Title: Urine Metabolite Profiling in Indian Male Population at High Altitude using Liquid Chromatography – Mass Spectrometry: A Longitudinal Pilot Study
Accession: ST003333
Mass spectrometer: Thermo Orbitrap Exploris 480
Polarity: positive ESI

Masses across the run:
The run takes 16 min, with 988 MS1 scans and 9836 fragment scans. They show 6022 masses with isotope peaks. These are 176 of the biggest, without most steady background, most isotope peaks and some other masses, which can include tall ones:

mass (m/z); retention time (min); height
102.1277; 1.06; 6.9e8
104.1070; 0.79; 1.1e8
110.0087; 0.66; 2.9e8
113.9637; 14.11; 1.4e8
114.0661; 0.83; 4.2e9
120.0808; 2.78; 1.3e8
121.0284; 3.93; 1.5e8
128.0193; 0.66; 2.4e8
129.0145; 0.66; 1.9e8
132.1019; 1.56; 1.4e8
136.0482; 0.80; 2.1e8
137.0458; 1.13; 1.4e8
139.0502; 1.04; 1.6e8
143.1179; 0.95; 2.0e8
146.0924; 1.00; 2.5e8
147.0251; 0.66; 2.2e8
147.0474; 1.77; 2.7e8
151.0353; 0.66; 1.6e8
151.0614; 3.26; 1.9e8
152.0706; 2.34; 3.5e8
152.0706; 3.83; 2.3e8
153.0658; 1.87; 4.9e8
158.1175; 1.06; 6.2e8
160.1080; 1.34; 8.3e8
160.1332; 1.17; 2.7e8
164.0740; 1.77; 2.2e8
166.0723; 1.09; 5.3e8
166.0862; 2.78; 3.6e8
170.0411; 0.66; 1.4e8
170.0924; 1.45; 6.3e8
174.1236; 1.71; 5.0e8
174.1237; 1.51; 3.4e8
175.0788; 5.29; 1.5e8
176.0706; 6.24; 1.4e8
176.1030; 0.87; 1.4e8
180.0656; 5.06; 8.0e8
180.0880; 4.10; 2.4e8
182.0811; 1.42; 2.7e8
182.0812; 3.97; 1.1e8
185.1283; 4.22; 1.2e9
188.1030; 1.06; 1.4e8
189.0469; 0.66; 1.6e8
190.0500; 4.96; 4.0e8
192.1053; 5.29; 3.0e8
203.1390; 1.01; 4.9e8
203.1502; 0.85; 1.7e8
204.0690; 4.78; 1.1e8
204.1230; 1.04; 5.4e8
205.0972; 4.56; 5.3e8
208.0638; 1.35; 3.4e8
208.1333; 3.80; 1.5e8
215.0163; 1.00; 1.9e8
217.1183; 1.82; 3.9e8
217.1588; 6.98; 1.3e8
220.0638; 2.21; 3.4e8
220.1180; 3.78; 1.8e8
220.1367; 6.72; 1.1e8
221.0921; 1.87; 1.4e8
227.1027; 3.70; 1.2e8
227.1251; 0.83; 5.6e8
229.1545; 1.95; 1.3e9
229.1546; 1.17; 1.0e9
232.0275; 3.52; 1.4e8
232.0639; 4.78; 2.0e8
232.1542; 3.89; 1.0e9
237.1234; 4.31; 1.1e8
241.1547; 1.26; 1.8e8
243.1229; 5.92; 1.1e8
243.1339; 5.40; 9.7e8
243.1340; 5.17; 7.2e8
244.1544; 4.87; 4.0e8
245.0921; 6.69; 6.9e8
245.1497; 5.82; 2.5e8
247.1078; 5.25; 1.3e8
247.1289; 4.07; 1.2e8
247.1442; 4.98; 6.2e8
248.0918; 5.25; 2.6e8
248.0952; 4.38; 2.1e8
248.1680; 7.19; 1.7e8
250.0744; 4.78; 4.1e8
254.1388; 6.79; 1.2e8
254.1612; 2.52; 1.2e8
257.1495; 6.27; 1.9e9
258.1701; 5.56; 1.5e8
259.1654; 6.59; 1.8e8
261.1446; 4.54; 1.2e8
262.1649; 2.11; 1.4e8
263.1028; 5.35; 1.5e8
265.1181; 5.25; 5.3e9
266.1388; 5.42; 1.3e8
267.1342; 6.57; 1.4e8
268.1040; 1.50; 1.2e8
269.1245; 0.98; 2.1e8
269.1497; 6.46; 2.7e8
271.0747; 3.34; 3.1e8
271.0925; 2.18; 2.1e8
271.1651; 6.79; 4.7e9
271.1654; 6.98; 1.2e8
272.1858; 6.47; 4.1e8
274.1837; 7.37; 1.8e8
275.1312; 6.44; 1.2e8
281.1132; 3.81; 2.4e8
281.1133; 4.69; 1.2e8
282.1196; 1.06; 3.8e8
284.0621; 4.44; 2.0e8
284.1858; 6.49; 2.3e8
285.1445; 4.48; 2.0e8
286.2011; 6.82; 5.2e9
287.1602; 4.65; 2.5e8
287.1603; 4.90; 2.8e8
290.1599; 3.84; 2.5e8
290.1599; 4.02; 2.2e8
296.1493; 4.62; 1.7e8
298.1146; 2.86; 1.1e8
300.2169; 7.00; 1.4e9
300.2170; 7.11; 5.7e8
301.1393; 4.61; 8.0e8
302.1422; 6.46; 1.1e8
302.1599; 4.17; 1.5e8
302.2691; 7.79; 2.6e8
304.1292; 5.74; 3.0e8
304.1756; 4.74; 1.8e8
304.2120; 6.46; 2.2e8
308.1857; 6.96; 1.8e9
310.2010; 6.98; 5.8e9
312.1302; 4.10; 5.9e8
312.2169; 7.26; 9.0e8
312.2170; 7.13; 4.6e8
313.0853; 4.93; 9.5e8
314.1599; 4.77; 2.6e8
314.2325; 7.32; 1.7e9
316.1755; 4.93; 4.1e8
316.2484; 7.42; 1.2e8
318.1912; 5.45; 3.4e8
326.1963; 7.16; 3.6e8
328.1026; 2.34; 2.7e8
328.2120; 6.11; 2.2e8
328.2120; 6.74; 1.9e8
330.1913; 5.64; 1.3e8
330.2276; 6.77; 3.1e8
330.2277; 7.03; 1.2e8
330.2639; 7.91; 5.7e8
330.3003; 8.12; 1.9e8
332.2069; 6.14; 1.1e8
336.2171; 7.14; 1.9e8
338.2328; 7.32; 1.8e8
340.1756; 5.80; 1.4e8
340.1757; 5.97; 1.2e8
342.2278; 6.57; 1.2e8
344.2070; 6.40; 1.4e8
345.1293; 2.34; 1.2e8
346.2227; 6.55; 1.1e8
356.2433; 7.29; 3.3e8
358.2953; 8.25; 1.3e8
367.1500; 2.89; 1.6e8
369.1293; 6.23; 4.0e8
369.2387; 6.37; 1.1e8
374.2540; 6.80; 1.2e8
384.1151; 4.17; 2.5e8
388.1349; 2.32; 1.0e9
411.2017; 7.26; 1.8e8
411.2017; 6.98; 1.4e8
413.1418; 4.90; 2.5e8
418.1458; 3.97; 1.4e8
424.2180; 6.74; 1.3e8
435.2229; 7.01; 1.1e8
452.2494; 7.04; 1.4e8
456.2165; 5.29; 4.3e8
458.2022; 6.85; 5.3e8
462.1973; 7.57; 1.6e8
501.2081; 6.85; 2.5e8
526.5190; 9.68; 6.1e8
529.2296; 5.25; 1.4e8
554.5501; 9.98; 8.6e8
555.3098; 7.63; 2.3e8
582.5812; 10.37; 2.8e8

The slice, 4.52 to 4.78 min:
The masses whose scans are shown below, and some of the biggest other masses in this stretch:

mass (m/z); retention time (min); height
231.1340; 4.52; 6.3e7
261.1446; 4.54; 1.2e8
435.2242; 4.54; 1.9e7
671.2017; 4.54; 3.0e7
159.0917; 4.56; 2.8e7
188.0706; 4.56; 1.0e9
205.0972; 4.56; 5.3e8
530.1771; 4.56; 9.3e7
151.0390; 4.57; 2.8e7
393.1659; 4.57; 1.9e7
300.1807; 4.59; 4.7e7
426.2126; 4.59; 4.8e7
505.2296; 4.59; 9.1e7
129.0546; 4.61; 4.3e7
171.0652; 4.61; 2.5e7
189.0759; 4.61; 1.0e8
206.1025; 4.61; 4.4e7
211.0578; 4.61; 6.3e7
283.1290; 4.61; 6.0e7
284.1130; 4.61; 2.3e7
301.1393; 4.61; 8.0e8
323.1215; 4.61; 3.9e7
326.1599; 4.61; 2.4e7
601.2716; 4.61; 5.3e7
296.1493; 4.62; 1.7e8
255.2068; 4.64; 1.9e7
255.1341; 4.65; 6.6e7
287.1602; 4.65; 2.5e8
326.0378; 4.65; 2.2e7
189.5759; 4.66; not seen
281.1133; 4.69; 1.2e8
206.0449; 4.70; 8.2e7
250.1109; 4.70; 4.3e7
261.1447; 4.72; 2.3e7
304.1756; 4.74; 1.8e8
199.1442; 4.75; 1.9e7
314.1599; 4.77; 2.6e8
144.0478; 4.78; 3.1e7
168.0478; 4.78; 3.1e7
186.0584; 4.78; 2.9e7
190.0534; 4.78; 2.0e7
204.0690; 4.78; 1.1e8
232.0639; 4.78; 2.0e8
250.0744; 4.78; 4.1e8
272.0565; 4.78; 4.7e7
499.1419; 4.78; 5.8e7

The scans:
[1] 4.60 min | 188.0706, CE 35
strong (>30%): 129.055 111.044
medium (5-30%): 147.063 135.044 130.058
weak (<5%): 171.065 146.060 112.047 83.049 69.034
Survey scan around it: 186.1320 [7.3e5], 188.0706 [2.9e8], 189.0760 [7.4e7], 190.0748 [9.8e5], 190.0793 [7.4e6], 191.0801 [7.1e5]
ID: Composition C11H10NO2+; not identified further. Another ion of the same compound would help confirm this. Some main peaks are unassigned, so the spectrum may be mixed.

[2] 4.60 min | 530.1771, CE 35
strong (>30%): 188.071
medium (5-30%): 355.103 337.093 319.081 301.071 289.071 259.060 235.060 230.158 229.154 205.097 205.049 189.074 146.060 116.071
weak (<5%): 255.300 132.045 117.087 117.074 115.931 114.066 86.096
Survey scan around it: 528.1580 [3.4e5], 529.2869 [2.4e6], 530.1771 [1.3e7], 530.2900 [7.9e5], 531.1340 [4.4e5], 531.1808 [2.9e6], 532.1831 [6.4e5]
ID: By mass alone: 116.071 C5H10NO2+. Formula candidates: C25H28N3O10+ 0.50. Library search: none.

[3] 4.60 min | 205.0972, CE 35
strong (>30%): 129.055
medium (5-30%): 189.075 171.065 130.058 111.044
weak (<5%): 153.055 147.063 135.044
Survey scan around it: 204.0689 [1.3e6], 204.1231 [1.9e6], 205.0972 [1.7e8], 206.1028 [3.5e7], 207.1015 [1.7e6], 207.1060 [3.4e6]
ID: Ion formula probably C11H13N2O2+. Some main peaks are unassigned, so the spectrum may be mixed.

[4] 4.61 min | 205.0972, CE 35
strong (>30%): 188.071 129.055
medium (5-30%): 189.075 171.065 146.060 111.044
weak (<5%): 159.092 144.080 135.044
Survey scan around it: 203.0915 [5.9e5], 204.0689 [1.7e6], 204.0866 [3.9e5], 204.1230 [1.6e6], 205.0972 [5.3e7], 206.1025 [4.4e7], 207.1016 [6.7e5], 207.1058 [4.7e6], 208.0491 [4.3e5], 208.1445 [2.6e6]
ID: Mass differences fit NH3 to 188.071. By mass alone: 111.044 C6H7O2+. Formula: undetermined. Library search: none.

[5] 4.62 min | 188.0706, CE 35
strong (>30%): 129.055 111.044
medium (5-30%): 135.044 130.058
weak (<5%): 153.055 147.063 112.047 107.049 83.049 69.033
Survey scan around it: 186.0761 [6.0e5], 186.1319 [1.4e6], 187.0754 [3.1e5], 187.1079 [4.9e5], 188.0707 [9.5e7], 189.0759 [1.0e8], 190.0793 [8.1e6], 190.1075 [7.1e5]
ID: Formula: undetermined. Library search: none.

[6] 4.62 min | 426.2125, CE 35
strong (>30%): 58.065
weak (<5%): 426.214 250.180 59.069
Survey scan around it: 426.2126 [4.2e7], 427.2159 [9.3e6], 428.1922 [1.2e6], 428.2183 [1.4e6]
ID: Tentatively O-Desmethyltramadol glucuronide, CN(C)CC1CCCCC1(O)c1cccc(OC2OC(C(=O)O)C(O)C(O)C2O)c1 or a related isomer (C21H31NO8, [M+H]+). (p = 0.51). Class: Organooxygen compounds.
Fragment ions:
426.214 C21H32NO8+ (precursor)
250.180 C15H24NO2+
58.065 C3H8N+

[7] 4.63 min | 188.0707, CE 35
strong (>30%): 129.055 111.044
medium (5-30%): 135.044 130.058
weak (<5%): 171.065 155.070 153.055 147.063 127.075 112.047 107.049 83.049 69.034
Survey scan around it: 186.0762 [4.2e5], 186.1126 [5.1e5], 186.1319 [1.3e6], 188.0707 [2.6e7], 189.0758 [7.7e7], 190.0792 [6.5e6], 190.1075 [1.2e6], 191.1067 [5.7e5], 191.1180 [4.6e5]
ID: Formula: undetermined. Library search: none.

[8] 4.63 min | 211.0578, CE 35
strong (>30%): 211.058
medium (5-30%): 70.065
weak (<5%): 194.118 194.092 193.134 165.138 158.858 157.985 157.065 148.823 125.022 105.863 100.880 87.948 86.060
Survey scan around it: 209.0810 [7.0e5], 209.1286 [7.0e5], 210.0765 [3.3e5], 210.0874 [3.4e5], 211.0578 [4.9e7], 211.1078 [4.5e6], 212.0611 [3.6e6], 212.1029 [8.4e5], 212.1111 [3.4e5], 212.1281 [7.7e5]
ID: Formula: undetermined. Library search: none.

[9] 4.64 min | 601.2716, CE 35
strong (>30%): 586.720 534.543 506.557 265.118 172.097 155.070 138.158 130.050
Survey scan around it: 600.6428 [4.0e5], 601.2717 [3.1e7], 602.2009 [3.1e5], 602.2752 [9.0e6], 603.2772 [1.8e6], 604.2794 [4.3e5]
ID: Likely formula C13H20N2O6 ([2M+H]+, ion C26H41N4O12+). (p = 0.87). Class: Carboxylic acids and derivatives. Another ion of the same compound would help confirm this.
Fragment ions:
265.118 C13H17N2O4+
172.097 C8H14NO3+
155.070 C8H11O3+
130.050 C5H8NO3+

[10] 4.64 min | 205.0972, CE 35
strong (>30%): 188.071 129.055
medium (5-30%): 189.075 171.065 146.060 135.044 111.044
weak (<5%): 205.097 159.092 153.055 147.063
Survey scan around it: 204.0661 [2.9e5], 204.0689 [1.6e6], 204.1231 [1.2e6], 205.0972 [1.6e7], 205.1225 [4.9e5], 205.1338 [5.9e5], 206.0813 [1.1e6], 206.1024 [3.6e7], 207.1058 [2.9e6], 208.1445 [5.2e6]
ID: Mass differences fit NH3 to 188.071. By mass alone: 111.044 C6H7O2+. Formula: undetermined. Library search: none.

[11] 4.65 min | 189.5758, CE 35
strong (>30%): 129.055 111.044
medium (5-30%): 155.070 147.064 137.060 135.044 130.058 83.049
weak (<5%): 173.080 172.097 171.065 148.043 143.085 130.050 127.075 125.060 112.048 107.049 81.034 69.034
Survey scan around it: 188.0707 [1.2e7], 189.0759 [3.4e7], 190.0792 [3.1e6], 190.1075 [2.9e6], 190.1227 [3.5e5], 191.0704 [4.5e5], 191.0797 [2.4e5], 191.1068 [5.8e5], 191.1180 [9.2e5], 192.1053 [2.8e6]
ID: Formula: undetermined. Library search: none.

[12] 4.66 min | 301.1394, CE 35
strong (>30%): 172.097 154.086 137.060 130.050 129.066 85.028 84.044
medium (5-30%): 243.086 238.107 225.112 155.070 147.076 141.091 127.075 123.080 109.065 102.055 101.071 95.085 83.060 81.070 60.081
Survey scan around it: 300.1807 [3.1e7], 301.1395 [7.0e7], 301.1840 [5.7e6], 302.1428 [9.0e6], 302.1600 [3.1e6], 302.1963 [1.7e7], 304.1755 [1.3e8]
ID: Likely formula C13H20N2O6 ([M+H]+, ion C13H21N2O6+). (p = 0.93). Class: Carboxylic acids and derivatives.
Fragment ions:
243.086 C11H15O6+ (C2H6N2 lost)
238.107 C12H16NO4+ (CH5NO2 lost)
225.112 C12H17O4+ (CH4N2O2 lost)
172.097 C8H14NO3+
155.070 C8H11O3+
154.086 C8H12NO2+
147.076 C5H11N2O3+
141.091 C8H13O2+
137.060 C8H9O2+
130.050 C5H8NO3+
129.066 C5H9N2O2+
127.075 C7H11O2+
123.080 C8H11O+
109.065 C7H9O+
102.055 C4H8NO2+
101.071 C4H9N2O+
95.085 C7H11+
85.028 C4H5O2+
84.044 C4H6NO+
83.060 C4H7N2+
81.070 C6H9+
60.081 C3H10N+

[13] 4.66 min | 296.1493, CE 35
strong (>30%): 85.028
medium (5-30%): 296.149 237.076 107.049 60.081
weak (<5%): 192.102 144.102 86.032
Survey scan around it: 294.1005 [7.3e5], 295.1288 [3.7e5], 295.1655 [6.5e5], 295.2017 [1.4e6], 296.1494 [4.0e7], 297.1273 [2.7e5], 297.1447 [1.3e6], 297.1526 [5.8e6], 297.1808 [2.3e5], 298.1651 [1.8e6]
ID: Composition C15H22NO5+; not identified further. (p = 1.00). Class: Fatty Acyls.
Fragment ions:
296.149 C15H22NO5+ (precursor)
237.076 C12H13O5+ (C3H9N lost)
107.049 C7H7O+
85.028 C4H5O2+
60.081 C3H10N+

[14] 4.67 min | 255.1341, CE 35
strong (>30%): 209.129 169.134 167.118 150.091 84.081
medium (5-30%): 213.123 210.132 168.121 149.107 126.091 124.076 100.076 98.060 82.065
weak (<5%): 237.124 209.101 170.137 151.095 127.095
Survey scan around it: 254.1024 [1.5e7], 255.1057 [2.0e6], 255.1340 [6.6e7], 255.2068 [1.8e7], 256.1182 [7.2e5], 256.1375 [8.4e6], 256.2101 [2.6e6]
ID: Likely formula C12H18N2O4 ([M+H]+, ion C12H19N2O4+). (p = 0.87). Class: Carboxylic acids and derivatives.
Ranked candidates for C12H18N2O4 [M+H]+:
2-acetamido-6-(5-oxo-2H-pyrrol-1-yl)hexanoic acid, CC(=O)NC(CCCCN1CC=CC1=O)C(=O)O 31%
CC#CC(=O)NCCCCC(NC(C)=O)C(=O)O (in silico) 3%
none of these 66%
Fragment ions:
213.123 C10H17N2O3+ (C2H2O lost)
209.129 C11H17N2O2+ (CH2O2 lost)
169.134 C9H17N2O+ (C3H2O3 lost)
167.118 C9H15N2O+ (C3H4O3 lost)
150.091 C9H12NO+
149.107 C9H13N2+
126.091 C7H12NO+
124.076 C7H10NO+
100.076 C5H10NO+
98.060 C5H8NO+
84.081 C5H10N+
82.065 C5H8N+

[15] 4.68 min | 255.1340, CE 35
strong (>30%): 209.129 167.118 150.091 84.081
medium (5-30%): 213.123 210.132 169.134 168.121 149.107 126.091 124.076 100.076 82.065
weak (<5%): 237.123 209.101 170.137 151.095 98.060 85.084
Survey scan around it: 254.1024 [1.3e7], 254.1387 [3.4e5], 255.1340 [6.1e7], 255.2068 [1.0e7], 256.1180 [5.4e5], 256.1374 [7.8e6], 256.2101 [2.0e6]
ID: Likely formula C12H18N2O4 ([M+H]+, ion C12H19N2O4+). (p = 0.87). Class: Carboxylic acids and derivatives.
Ranked candidates for C12H18N2O4 [M+H]+:
2-acetamido-6-(5-oxo-2H-pyrrol-1-yl)hexanoic acid, CC(=O)NC(CCCCN1CC=CC1=O)C(=O)O 31%
CC#CC(=O)NCCCCC(NC(C)=O)C(=O)O (in silico) 3%
none of these 66%
Fragment ions:
213.123 C10H17N2O3+ (C2H2O lost)
209.129 C11H17N2O2+ (CH2O2 lost)
169.134 C9H17N2O+ (C3H2O3 lost)
167.118 C9H15N2O+ (C3H4O3 lost)
150.091 C9H12NO+
149.107 C9H13N2+
126.091 C7H12NO+
124.076 C7H10NO+
100.076 C5H10NO+
98.060 C5H8NO+
84.081 C5H10N+
82.065 C5H8N+

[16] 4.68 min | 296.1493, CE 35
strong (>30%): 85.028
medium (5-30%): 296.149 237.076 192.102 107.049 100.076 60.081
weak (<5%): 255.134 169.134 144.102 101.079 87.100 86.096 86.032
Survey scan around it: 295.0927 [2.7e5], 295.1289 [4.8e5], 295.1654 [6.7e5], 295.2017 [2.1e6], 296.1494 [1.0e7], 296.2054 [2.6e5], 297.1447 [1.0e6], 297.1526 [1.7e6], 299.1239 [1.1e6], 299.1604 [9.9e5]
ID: Composition C15H22NO5+; not identified further. (p = 1.00). Class: Fatty Acyls.
Ranked candidates for C15H21NO5 [M+H]+:
4-hydroxyphenylacetoylcarnitine, C[N+](C)(C)CC(CC(=O)[O-])OC(=O)Cc1ccc(O)cc1 28%
C[N+](C)(C)CC(CC(=O)[O-])OC(=O)Cc1cccc(O)c1 (in silico) 3%
none of these 69%
Fragment ions:
296.149 C15H22NO5+ (precursor)
237.076 C12H13O5+ (C3H9N lost)
192.102 C11H14NO2+
144.102 C7H14NO2+
107.049 C7H7O+
100.076 C5H10NO+
86.096 C5H12N+
85.028 C4H5O2+
60.081 C3H10N+

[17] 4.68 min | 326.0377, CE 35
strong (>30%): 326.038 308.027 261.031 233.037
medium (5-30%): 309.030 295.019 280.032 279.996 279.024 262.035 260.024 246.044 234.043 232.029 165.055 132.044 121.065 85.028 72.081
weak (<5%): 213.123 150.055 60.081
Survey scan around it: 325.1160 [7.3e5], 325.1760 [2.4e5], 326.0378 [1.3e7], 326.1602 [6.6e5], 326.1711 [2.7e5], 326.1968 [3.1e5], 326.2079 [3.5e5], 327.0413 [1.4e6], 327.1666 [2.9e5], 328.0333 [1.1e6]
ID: [M+H]+ of C11H11N5O3S2, probably Urothion, CSc1c(C(O)CO)sc2nc3nc(N)[nH]c(=O)c3nc12. (p = 0.75). Class: Pteridines and derivatives.
Ranked candidates for C11H11N5O3S2 [M+H]+:
Urothion, CSc1c(C(O)CO)sc2nc3nc(N)[nH]c(=O)c3nc12 75%
none of these 25%
Fragment ions:
326.038 C11H12N5O3S2+ (precursor)
308.027 C11H10N5O2S2+ (H2O lost)
295.019 C10H9N5O2S2+•
280.032 C10H10N5OS2+ (CH2O2 lost)
279.996 C9H6N5O2S2+ (C2H6O lost)
279.024 C10H9N5OS2+•
261.031 C10H7N5O2S+•
260.024 C10H6N5O2S+
246.044 C10H8N5OS+ (CH4O2S lost)
233.037 C9H7N5OS+•
232.029 C9H6N5OS+ (C2H6O2S lost)
150.055 C8H8NO2+
132.044 C8H6NO+
121.065 C8H9O+
85.028 C4H5O2+

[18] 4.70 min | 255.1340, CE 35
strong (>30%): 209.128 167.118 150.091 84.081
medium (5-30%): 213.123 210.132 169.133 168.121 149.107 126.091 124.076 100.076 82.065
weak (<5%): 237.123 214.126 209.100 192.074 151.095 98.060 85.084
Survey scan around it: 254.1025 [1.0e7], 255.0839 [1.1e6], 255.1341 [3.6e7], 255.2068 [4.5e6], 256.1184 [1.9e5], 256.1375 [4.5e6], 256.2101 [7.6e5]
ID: Likely formula C12H18N2O4 ([M+H]+, ion C12H19N2O4+). (p = 0.87). Class: Carboxylic acids and derivatives.
Ranked candidates for C12H18N2O4 [M+H]+:
2-acetamido-6-(5-oxo-2H-pyrrol-1-yl)hexanoic acid, CC(=O)NC(CCCCN1CC=CC1=O)C(=O)O 31%
CC#CC(=O)NCCCCC(NC(C)=O)C(=O)O (in silico) 3%
none of these 66%
Fragment ions:
213.123 C10H17N2O3+ (C2H2O lost)
209.128 C11H17N2O2+ (CH2O2 lost)
169.133 C9H17N2O+ (C3H2O3 lost)
167.118 C9H15N2O+ (C3H4O3 lost)
150.091 C9H12NO+
149.107 C9H13N2+
126.091 C7H12NO+
124.076 C7H10NO+
100.076 C5H10NO+
98.060 C5H8NO+
84.081 C5H10N+
82.065 C5H8N+

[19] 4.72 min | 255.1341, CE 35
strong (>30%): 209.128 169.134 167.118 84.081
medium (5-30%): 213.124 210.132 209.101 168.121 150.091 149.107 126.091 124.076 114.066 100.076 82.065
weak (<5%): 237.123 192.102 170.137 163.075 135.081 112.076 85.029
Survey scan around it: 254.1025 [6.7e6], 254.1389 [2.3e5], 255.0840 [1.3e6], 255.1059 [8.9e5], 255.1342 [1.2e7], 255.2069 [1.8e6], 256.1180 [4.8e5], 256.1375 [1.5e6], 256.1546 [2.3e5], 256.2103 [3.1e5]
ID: Likely formula C12H18N2O4 ([M+H]+, ion C12H19N2O4+). (p = 0.86). Class: Carboxylic acids and derivatives.
Ranked candidates for C12H18N2O4 [M+H]+:
2-acetamido-6-(5-oxo-2H-pyrrol-1-yl)hexanoic acid, CC(=O)NC(CCCCN1CC=CC1=O)C(=O)O 31%
CC#CC(=O)NCCCCC(NC(C)=O)C(=O)O (in silico) 3%
none of these 66%
Fragment ions:
237.123 C12H17N2O3+ (H2O lost)
213.124 C10H17N2O3+ (C2H2O lost)
209.128 C11H17N2O2+ (CH2O2 lost)
169.134 C9H17N2O+ (C3H2O3 lost)
167.118 C9H15N2O+ (C3H4O3 lost)
163.075 C10H11O2+ (C2H8N2O2 lost)
150.091 C9H12NO+
149.107 C9H13N2+
135.081 C9H11O+
126.091 C7H12NO+
124.076 C7H10NO+
112.076 C6H10NO+
100.076 C5H10NO+
85.029 C4H5O2+
84.081 C5H10N+
82.065 C5H8N+

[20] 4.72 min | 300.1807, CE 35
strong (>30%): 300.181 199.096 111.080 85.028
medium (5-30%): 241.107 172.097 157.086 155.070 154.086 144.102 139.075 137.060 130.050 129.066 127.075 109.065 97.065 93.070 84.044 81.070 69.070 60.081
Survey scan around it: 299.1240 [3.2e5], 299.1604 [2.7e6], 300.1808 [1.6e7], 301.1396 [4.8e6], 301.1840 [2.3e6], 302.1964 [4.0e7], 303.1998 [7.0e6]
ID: Fragments are those of a acylcarnitine. Mass fits CAR 8:2;O, C15H25NO5, as [M+H]+.
Fragment ions:
300.181 C15H26NO5+ (precursor)
241.107 C12H17O5+ (C3H9N lost)
199.096 C10H15O4+
172.097 C8H14NO3+
157.086 C8H13O3+
155.070 C8H11O3+
154.086 C8H12NO2+
144.102 C7H14NO2+
139.075 C8H11O2+
137.060 C8H9O2+
130.050 C5H8NO3+
127.075 C7H11O2+
111.080 C7H11O+
109.065 C7H9O+
97.065 C6H9O+
93.070 C7H9+
85.028 C4H5O2+
84.044 C4H6NO+
81.070 C6H9+
69.070 C5H9+
60.081 C3H10N+

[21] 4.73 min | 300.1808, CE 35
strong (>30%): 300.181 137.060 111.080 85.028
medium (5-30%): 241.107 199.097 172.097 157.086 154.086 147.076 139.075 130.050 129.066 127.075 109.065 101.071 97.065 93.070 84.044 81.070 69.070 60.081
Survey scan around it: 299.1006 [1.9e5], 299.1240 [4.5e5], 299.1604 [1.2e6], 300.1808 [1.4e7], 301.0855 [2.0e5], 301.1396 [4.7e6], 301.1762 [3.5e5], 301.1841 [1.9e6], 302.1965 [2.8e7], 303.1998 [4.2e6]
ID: acylcarnitine; CAR 8:2;O; C15H25NO5; [M+H]+. The places of the oxygens and of any double bond are not determined.
Fragment ions:
300.181 C15H26NO5+ (precursor)
241.107 C12H17O5+ (C3H9N lost)
199.097 C10H15O4+
172.097 C8H14NO3+
157.086 C8H13O3+
154.086 C8H12NO2+
139.075 C8H11O2+
137.060 C8H9O2+
130.050 C5H8NO3+
127.075 C7H11O2+
111.080 C7H11O+
109.065 C7H9O+
97.065 C6H9O+
93.070 C7H9+
85.028 C4H5O2+
84.044 C4H6NO+
81.070 C6H9+
69.070 C5H9+
60.081 C3H10N+

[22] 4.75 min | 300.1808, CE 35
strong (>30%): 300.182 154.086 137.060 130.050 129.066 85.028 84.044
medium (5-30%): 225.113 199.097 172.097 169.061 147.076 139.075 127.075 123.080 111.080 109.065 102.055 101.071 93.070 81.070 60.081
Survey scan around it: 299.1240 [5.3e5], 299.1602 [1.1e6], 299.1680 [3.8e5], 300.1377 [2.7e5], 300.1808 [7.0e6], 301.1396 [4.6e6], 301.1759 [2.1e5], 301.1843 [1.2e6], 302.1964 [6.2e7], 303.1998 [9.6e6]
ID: Lipid: CAR 8:2;O (C15H25NO5, [M+H]+).
Fragment ions:
300.182 C15H26NO5+ (precursor)
225.113 C12H17O4+ (C3H9NO lost)
199.097 C10H15O4+
172.097 C8H14NO3+
154.086 C8H12NO2+
139.075 C8H11O2+
137.060 C8H9O2+
130.050 C5H8NO3+
127.075 C7H11O2+
123.080 C8H11O+
111.080 C7H11O+
109.065 C7H9O+
102.055 C4H8NO2+
93.070 C7H9+
85.028 C4H5O2+
84.044 C4H6NO+
81.070 C6H9+
60.081 C3H10N+

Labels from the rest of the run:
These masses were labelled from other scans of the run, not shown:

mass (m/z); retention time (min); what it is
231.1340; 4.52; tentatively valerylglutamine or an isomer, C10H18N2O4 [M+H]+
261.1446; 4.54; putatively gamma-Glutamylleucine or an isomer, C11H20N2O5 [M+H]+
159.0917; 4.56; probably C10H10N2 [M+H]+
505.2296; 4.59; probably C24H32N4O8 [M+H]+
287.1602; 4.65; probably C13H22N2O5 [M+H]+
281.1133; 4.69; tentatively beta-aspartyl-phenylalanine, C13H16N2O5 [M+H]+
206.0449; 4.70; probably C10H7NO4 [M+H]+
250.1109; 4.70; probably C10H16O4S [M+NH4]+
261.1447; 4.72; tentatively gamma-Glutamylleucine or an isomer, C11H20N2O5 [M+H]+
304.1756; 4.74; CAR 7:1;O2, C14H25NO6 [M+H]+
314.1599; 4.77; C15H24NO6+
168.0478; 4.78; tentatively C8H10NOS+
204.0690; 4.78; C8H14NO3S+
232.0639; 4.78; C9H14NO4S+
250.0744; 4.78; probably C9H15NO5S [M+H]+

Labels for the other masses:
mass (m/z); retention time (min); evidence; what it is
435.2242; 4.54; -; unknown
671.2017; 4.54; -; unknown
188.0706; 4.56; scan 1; probably C11H10NO2+ (the spectrum may be mixed)
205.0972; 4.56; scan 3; tentatively C11H13N2O2+ (the spectrum may be mixed)
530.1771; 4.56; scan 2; unknown
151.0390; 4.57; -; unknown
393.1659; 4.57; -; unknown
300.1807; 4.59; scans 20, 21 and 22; CAR 8:2;O, C15H25NO5 [M+H]+
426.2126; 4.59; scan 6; tentatively O-Desmethyltramadol glucuronide or an isomer, C21H31NO8 [M+H]+
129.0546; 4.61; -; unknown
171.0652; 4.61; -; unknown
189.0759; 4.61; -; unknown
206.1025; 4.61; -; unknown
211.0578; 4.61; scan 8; unknown
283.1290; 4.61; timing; probably [M+H-H2O]+ of the molecule that gives 301.1393 (C13H20N2O6)
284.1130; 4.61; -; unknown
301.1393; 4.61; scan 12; probably C13H20N2O6 [M+H]+
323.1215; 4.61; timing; probably [M+Na]+ of the molecule that gives 301.1393 (C13H20N2O6)
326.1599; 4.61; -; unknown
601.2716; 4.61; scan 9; probably C13H20N2O6 [2M+H]+
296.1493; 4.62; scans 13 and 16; C15H22NO5+
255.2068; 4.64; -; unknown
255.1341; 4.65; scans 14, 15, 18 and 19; probably C12H18N2O4 [M+H]+
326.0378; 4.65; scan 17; likely Urothion, C11H11N5O3S2 [M+H]+
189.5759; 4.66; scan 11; unknown
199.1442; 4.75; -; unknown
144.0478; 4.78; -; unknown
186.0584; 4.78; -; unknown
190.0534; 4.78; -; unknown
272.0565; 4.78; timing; probably [M+Na]+ of the molecule that gives 250.0744 (C9H15NO5S)
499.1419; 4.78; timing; probably [2M+H]+ of the molecule that gives 250.0744 (C9H15NO5S)

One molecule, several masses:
- At 4.61 min, 3 masses probably come from one molecule, C13H20N2O6: 301.1393 [M+H]+, 323.1215 [M+Na]+ and 283.1290 [M+H-H2O]+.
- At 4.78 min, 3 masses probably come from one molecule, C9H15NO5S: 250.0744 [M+H]+, 272.0565 [M+Na]+ and 499.1419 [2M+H]+.